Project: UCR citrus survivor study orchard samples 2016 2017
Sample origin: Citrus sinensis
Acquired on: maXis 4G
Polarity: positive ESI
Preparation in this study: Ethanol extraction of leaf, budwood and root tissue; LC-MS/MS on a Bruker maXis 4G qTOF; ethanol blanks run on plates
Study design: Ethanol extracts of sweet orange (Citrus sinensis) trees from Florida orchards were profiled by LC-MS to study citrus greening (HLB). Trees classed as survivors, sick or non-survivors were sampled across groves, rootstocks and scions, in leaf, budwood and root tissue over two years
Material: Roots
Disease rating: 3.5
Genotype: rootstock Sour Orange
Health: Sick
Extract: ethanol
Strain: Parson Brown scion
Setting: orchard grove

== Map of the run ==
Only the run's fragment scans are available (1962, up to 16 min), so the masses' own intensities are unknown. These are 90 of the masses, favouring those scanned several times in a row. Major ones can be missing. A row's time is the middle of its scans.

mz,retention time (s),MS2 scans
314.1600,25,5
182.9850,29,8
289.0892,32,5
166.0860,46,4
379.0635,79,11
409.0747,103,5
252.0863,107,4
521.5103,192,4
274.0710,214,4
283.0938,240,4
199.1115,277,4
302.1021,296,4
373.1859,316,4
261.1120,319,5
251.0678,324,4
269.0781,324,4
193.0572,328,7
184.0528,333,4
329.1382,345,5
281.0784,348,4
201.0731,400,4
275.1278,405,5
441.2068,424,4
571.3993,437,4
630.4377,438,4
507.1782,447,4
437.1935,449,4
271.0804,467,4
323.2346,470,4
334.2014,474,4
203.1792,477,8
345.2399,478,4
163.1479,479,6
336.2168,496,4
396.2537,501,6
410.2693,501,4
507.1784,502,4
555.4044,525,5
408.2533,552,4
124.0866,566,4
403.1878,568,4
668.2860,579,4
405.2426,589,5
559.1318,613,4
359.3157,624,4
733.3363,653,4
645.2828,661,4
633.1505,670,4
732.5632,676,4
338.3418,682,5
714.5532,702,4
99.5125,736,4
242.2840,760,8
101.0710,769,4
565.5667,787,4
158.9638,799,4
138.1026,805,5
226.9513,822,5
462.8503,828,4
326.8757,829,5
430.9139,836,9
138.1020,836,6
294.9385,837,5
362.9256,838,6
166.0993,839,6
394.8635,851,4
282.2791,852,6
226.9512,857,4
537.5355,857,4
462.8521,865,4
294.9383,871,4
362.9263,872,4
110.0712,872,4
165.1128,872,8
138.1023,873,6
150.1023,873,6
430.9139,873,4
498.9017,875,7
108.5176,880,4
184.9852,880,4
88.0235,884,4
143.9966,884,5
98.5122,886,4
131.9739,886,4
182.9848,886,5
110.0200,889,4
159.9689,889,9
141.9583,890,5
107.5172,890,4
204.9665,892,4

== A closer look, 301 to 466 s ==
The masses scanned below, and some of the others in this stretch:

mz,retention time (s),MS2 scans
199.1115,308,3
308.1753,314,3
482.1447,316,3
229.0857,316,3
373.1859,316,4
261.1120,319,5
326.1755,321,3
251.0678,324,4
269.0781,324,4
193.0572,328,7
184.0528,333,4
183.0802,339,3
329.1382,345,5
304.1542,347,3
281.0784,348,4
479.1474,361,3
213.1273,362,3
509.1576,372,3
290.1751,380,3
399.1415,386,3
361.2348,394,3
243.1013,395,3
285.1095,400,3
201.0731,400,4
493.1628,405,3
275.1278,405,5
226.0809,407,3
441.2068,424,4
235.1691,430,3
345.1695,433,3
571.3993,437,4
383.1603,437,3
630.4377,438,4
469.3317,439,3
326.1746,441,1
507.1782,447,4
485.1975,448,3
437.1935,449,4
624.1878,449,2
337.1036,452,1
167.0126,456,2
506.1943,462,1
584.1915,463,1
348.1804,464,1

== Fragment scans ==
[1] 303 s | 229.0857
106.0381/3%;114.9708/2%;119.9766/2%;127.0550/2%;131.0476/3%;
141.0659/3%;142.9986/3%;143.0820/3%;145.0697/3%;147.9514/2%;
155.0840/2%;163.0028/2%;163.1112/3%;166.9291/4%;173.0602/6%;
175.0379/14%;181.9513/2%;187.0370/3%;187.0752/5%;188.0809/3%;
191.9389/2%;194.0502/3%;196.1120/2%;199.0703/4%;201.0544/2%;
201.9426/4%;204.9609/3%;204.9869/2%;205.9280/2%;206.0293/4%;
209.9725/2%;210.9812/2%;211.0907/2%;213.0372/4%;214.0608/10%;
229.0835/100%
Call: The ion is C14H13O3+.

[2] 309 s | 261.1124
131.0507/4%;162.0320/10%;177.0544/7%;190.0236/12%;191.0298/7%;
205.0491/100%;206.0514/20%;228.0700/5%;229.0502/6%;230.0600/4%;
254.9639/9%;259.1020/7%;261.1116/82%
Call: C15H17O4+; most likely C15H16O4 as [M+H]+. No structure assigned. (p = 0.89). Likely class: Coumarins and derivatives.
Chance of each structure for C15H16O4 [M+H]+: 6-hydroxy-7-methoxy-3-(3-methylbut-2-enyl)chromen-2-one, COc1cc2oc(=O)c(CC=C(C)C)cc2cc1O 13%; Cedrelopsin, COc1cc2ccc(=O)oc2c(CC=C(C)C)c1O 10%; COc1cc2oc(=O)ccc2c(CC=C(C)C)c1O 8%; 5-hydroxy-7-methoxy-6-(3-methylbut-2-enyl)chromen-2-one, COc1cc2oc(=O)ccc2c(O)c1CC=C(C)C 4%; none of these 65%
Annotated peaks: 261.1116 C15H17O4+ (precursor); 205.0491 C11H9O4+ (C4H8 lost); 177.0544 C10H9O3+ (C5H8O lost)

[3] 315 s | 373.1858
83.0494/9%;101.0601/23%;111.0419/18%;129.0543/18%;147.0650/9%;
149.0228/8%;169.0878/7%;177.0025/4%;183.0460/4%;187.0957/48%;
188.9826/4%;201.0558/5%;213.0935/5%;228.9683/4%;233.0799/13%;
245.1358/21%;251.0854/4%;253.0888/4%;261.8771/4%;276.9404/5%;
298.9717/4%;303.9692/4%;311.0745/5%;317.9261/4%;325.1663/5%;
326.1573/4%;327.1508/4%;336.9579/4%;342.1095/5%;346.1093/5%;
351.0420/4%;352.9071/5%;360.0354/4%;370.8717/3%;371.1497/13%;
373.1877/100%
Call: The ion is C18H29O8+. This scan alone may not settle the call. (p = 0.94).
Annotated peaks: 373.1877 C18H29O8+ (precursor); 325.1663 C17H25O6+ (CH4O2 lost); 245.1358 C12H21O5+; 201.0558 C12H9O3+; 187.0957 C9H15O4+; 177.0025 C5H5O7+; 149.0228 C8H5O3+; 147.0650 C6H11O4+; 129.0543 C6H9O3+; 101.0601 C5H9O2+; 83.0494 C5H7O+

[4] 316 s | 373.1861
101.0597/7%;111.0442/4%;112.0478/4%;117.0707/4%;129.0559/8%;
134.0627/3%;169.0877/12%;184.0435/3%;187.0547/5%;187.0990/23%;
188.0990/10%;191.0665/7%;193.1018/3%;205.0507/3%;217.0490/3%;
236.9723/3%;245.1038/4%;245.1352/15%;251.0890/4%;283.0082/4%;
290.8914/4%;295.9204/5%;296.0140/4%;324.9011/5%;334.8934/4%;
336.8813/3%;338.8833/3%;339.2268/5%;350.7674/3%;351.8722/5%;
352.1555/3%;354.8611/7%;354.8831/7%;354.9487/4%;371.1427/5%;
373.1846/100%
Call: The ion is C18H29O8+. This scan alone may not settle the call.

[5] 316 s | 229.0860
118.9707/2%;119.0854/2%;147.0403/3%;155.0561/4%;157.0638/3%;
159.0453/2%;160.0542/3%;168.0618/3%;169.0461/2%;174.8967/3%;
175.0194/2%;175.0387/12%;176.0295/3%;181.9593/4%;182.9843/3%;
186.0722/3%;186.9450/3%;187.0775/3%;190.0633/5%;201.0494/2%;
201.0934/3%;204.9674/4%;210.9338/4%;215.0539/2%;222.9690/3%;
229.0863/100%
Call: Ion formula probably C14H13O3+.

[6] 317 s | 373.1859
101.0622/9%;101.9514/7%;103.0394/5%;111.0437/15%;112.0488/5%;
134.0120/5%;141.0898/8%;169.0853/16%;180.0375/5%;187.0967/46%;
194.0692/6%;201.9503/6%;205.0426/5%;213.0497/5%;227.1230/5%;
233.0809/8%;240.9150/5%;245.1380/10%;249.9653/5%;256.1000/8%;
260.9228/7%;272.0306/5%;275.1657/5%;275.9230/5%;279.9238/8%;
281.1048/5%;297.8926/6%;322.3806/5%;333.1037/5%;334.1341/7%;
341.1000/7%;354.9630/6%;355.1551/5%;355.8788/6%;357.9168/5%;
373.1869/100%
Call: The ion is C18H29O8+. This scan alone may not settle the call.

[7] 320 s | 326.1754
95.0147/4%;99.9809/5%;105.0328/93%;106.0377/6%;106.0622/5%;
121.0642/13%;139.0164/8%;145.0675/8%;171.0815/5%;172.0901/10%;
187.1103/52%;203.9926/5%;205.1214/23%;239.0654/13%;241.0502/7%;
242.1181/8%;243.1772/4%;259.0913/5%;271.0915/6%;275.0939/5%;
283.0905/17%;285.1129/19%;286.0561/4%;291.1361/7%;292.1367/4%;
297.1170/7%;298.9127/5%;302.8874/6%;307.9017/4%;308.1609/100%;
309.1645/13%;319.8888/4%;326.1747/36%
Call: The ion is C20H24NO3+. This scan alone may not settle the call. (p = 0.92).
Annotated peaks: 326.1747 C20H24NO3+ (precursor); 291.1361 C20H19O2+ (H2O + NH3 lost); 242.1181 C15H16NO2+ (C5H8O lost); 205.1214 C13H17O2+; 187.1103 C13H15O+; 171.0815 C12H11O+; 121.0642 C8H9O+; 105.0328 C7H5O+

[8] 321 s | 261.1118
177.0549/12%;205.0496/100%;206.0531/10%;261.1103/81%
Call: C15H17O4+; most likely C15H16O4 as [M+H]+. No structure assigned. This scan alone may not settle the call. (p = 0.81).
Annotated peaks: 261.1103 C15H17O4+ (precursor); 205.0496 C11H9O4+ (C4H8 lost); 177.0549 C10H9O3+ (C5H8O lost)

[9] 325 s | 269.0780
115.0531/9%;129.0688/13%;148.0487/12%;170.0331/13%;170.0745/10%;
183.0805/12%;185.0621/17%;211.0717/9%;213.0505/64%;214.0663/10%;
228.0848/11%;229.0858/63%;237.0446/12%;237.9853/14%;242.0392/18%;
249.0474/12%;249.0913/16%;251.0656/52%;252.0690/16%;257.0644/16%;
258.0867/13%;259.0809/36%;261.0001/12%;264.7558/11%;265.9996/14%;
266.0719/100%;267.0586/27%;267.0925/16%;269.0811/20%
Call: Ion formula probably C14H14NaO4+. This scan alone may not settle the call. Much of the strong signal is not assigned to this ion.

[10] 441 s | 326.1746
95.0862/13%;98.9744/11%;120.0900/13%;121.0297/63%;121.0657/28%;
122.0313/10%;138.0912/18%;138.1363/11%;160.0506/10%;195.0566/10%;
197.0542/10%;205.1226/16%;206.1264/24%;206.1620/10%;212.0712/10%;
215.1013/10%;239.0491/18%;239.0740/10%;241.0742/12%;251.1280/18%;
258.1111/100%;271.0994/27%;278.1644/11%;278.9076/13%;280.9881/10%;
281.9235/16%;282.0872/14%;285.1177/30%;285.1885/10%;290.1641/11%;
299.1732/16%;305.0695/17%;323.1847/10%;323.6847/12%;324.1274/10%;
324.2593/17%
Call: C20H24NO3+; most likely C20H23NO3 as [M+H]+. No structure assigned. Much of the strong signal is not assigned to this ion.

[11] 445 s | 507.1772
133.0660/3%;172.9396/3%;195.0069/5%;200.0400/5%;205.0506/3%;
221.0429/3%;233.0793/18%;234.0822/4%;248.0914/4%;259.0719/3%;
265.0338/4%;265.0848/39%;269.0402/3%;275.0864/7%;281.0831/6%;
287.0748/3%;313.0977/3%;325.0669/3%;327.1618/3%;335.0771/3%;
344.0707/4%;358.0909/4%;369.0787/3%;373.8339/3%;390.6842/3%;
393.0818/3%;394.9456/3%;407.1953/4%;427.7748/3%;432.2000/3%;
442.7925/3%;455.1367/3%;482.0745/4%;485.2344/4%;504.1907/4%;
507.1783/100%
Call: Ion formula probably C30H28NaO6+. Another ion of the same compound would help confirm this. (p = 0.82).
Annotated peaks: 507.1783 C30H28NaO6+ (precursor); 407.1953 C27H28NaO2+ (C3O4 lost); 325.0669 C16H14NaO6+; 259.0719 C16H12NaO2+; 205.0506 C11H9O4+; 133.0660 C9H9O+

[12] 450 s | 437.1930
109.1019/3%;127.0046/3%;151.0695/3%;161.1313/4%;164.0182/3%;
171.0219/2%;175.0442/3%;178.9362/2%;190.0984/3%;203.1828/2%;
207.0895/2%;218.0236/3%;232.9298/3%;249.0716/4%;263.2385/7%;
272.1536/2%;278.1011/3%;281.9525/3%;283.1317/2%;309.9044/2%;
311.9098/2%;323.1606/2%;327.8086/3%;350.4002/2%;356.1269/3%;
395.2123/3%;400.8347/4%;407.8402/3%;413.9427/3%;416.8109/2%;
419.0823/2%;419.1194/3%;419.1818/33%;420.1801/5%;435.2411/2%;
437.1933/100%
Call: Ion formula probably C24H30NaO6+. (p = 0.54).
Annotated peaks: 437.1933 C24H30NaO6+ (precursor); 419.1818 C24H28NaO5+ (H2O lost); 323.1606 C19H24NaO3+; 249.0716 C11H14NaO5+; 109.1019 C8H13+

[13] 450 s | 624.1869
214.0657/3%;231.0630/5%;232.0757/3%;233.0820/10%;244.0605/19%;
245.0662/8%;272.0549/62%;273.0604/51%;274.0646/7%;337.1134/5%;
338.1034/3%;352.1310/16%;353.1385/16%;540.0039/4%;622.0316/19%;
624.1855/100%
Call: Tentative formulas, best first: C35H30NO10+, score 0.24.

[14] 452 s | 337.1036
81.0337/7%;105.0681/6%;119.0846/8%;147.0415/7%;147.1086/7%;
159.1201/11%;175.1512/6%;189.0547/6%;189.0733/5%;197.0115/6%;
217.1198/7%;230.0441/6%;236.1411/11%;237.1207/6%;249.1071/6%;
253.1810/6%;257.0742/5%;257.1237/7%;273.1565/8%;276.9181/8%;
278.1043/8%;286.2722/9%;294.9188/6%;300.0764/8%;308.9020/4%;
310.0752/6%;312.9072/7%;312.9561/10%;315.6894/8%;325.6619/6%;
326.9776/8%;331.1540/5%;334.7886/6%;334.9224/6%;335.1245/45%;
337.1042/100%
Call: Ion formula probably C18H18NaO5+. Another ion of the same compound would help confirm this.

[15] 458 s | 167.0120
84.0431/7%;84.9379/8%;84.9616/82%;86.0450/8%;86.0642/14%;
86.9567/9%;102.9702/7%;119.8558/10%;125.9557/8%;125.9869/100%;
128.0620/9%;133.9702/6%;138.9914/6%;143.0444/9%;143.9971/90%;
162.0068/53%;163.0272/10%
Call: Probably not a sample metabolite as such: calcium adduct ion, CaC5H7N2O2+. This scan alone may not settle the call. (p = 0.81)

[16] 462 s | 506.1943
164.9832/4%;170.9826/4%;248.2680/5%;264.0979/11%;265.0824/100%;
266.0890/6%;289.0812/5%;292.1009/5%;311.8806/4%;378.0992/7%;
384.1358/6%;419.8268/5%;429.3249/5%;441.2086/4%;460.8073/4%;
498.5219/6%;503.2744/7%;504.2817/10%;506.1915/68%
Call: Ion formula probably C30H29NNaO5+. Another ion of the same compound would help confirm this. (p = 0.75).
Annotated peaks: 506.1915 C30H29NNaO5+ (precursor); 441.2086 C29H29O4+ (CNNaO lost); 289.0812 C17H14NaO3+; 265.0824 C15H14NaO3+; 264.0979 C15H15NNaO2+

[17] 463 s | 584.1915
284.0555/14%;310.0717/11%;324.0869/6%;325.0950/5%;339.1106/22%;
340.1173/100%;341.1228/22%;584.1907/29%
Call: Tentatively Cn1c2c(OC3c4c(ccc5ccc(=O)oc45)OC(C)(C)C3O)c(O)ccc2c(=O)c2c(O)cc3c(c21)C=CC(C)(C)O3 or a related isomer (C33H29NO9, [M+H]+). (p = 0.52). Likely class: Quinolines and derivatives.
Chance of each structure for C33H29NO9 [M+H]+: Cn1c2c(OC3c4c(ccc5ccc(=O)oc45)OC(C)(C)C3O)c(O)ccc2c(=O)c2c(O)cc3c(c21)C=CC(C)(C)O3 41%; none of these 59%
Annotated peaks: 584.1907 C33H30NO9+ (precursor); 340.1173 C19H18NO5+; 324.0869 C18H14NO5+; 310.0717 C17H12NO5+; 284.0555 C15H10NO5+

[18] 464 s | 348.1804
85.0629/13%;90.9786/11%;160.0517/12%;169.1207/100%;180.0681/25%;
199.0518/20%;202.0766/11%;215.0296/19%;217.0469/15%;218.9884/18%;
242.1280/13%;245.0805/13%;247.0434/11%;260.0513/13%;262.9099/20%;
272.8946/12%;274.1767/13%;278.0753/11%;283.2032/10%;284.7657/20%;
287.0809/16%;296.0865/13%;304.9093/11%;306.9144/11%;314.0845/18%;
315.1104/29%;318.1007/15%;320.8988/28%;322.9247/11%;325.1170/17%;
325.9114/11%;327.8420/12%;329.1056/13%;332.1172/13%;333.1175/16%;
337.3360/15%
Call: Ion formula probably C19H26NO5+. Much of the strong signal is not assigned to this ion.

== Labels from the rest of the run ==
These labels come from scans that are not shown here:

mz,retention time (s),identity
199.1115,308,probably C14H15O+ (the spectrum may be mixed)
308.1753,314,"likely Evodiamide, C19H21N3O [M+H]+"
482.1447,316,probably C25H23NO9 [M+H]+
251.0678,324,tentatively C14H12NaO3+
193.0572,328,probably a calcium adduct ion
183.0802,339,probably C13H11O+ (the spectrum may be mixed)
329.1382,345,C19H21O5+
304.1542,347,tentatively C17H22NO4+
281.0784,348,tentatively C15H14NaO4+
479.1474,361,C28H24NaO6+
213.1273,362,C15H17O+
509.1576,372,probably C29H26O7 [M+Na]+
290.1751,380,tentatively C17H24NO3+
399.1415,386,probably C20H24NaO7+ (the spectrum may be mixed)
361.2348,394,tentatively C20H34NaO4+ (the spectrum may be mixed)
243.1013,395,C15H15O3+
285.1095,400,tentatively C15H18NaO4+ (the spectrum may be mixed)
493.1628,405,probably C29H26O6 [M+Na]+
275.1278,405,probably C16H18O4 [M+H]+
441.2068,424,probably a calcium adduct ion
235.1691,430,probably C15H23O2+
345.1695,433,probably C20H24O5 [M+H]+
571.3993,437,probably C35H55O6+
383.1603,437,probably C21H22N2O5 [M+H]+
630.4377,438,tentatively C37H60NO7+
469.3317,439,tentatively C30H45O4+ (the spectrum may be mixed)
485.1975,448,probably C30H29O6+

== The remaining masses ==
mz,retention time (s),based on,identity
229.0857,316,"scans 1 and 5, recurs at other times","probably C14H13O3+ (perhaps background, or a peak's tail)"
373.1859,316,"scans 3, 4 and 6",probably C18H29O8+
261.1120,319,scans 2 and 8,probably C15H16O4 [M+H]+
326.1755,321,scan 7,probably C20H24NO3+
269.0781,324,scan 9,tentatively C14H14NaO4+ (the spectrum may be mixed)
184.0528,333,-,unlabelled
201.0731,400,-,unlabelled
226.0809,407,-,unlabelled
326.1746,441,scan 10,probably C20H23NO3 [M+H]+ (the spectrum may be mixed)
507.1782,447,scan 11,tentatively C30H28NaO6+
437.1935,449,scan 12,tentatively C24H30NaO6+
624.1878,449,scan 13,unlabelled
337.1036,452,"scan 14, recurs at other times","tentatively C18H18NaO5+ (perhaps background, or a peak's tail)"
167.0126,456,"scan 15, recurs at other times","probably a calcium adduct ion (perhaps background, or a peak's tail)"
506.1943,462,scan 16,tentatively C30H29NNaO5+
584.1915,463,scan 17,"tentatively Cn1c2c(OC3c4c(ccc5ccc(=O)oc45)OC(C)(C)C3O)c(O)ccc2c(=O)c2c(O)cc3c(c21)C=CC(C)(C)O3 or an isomer, C33H29NO9 [M+H]+"
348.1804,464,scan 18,tentatively C19H26NO5+ (the spectrum may be mixed)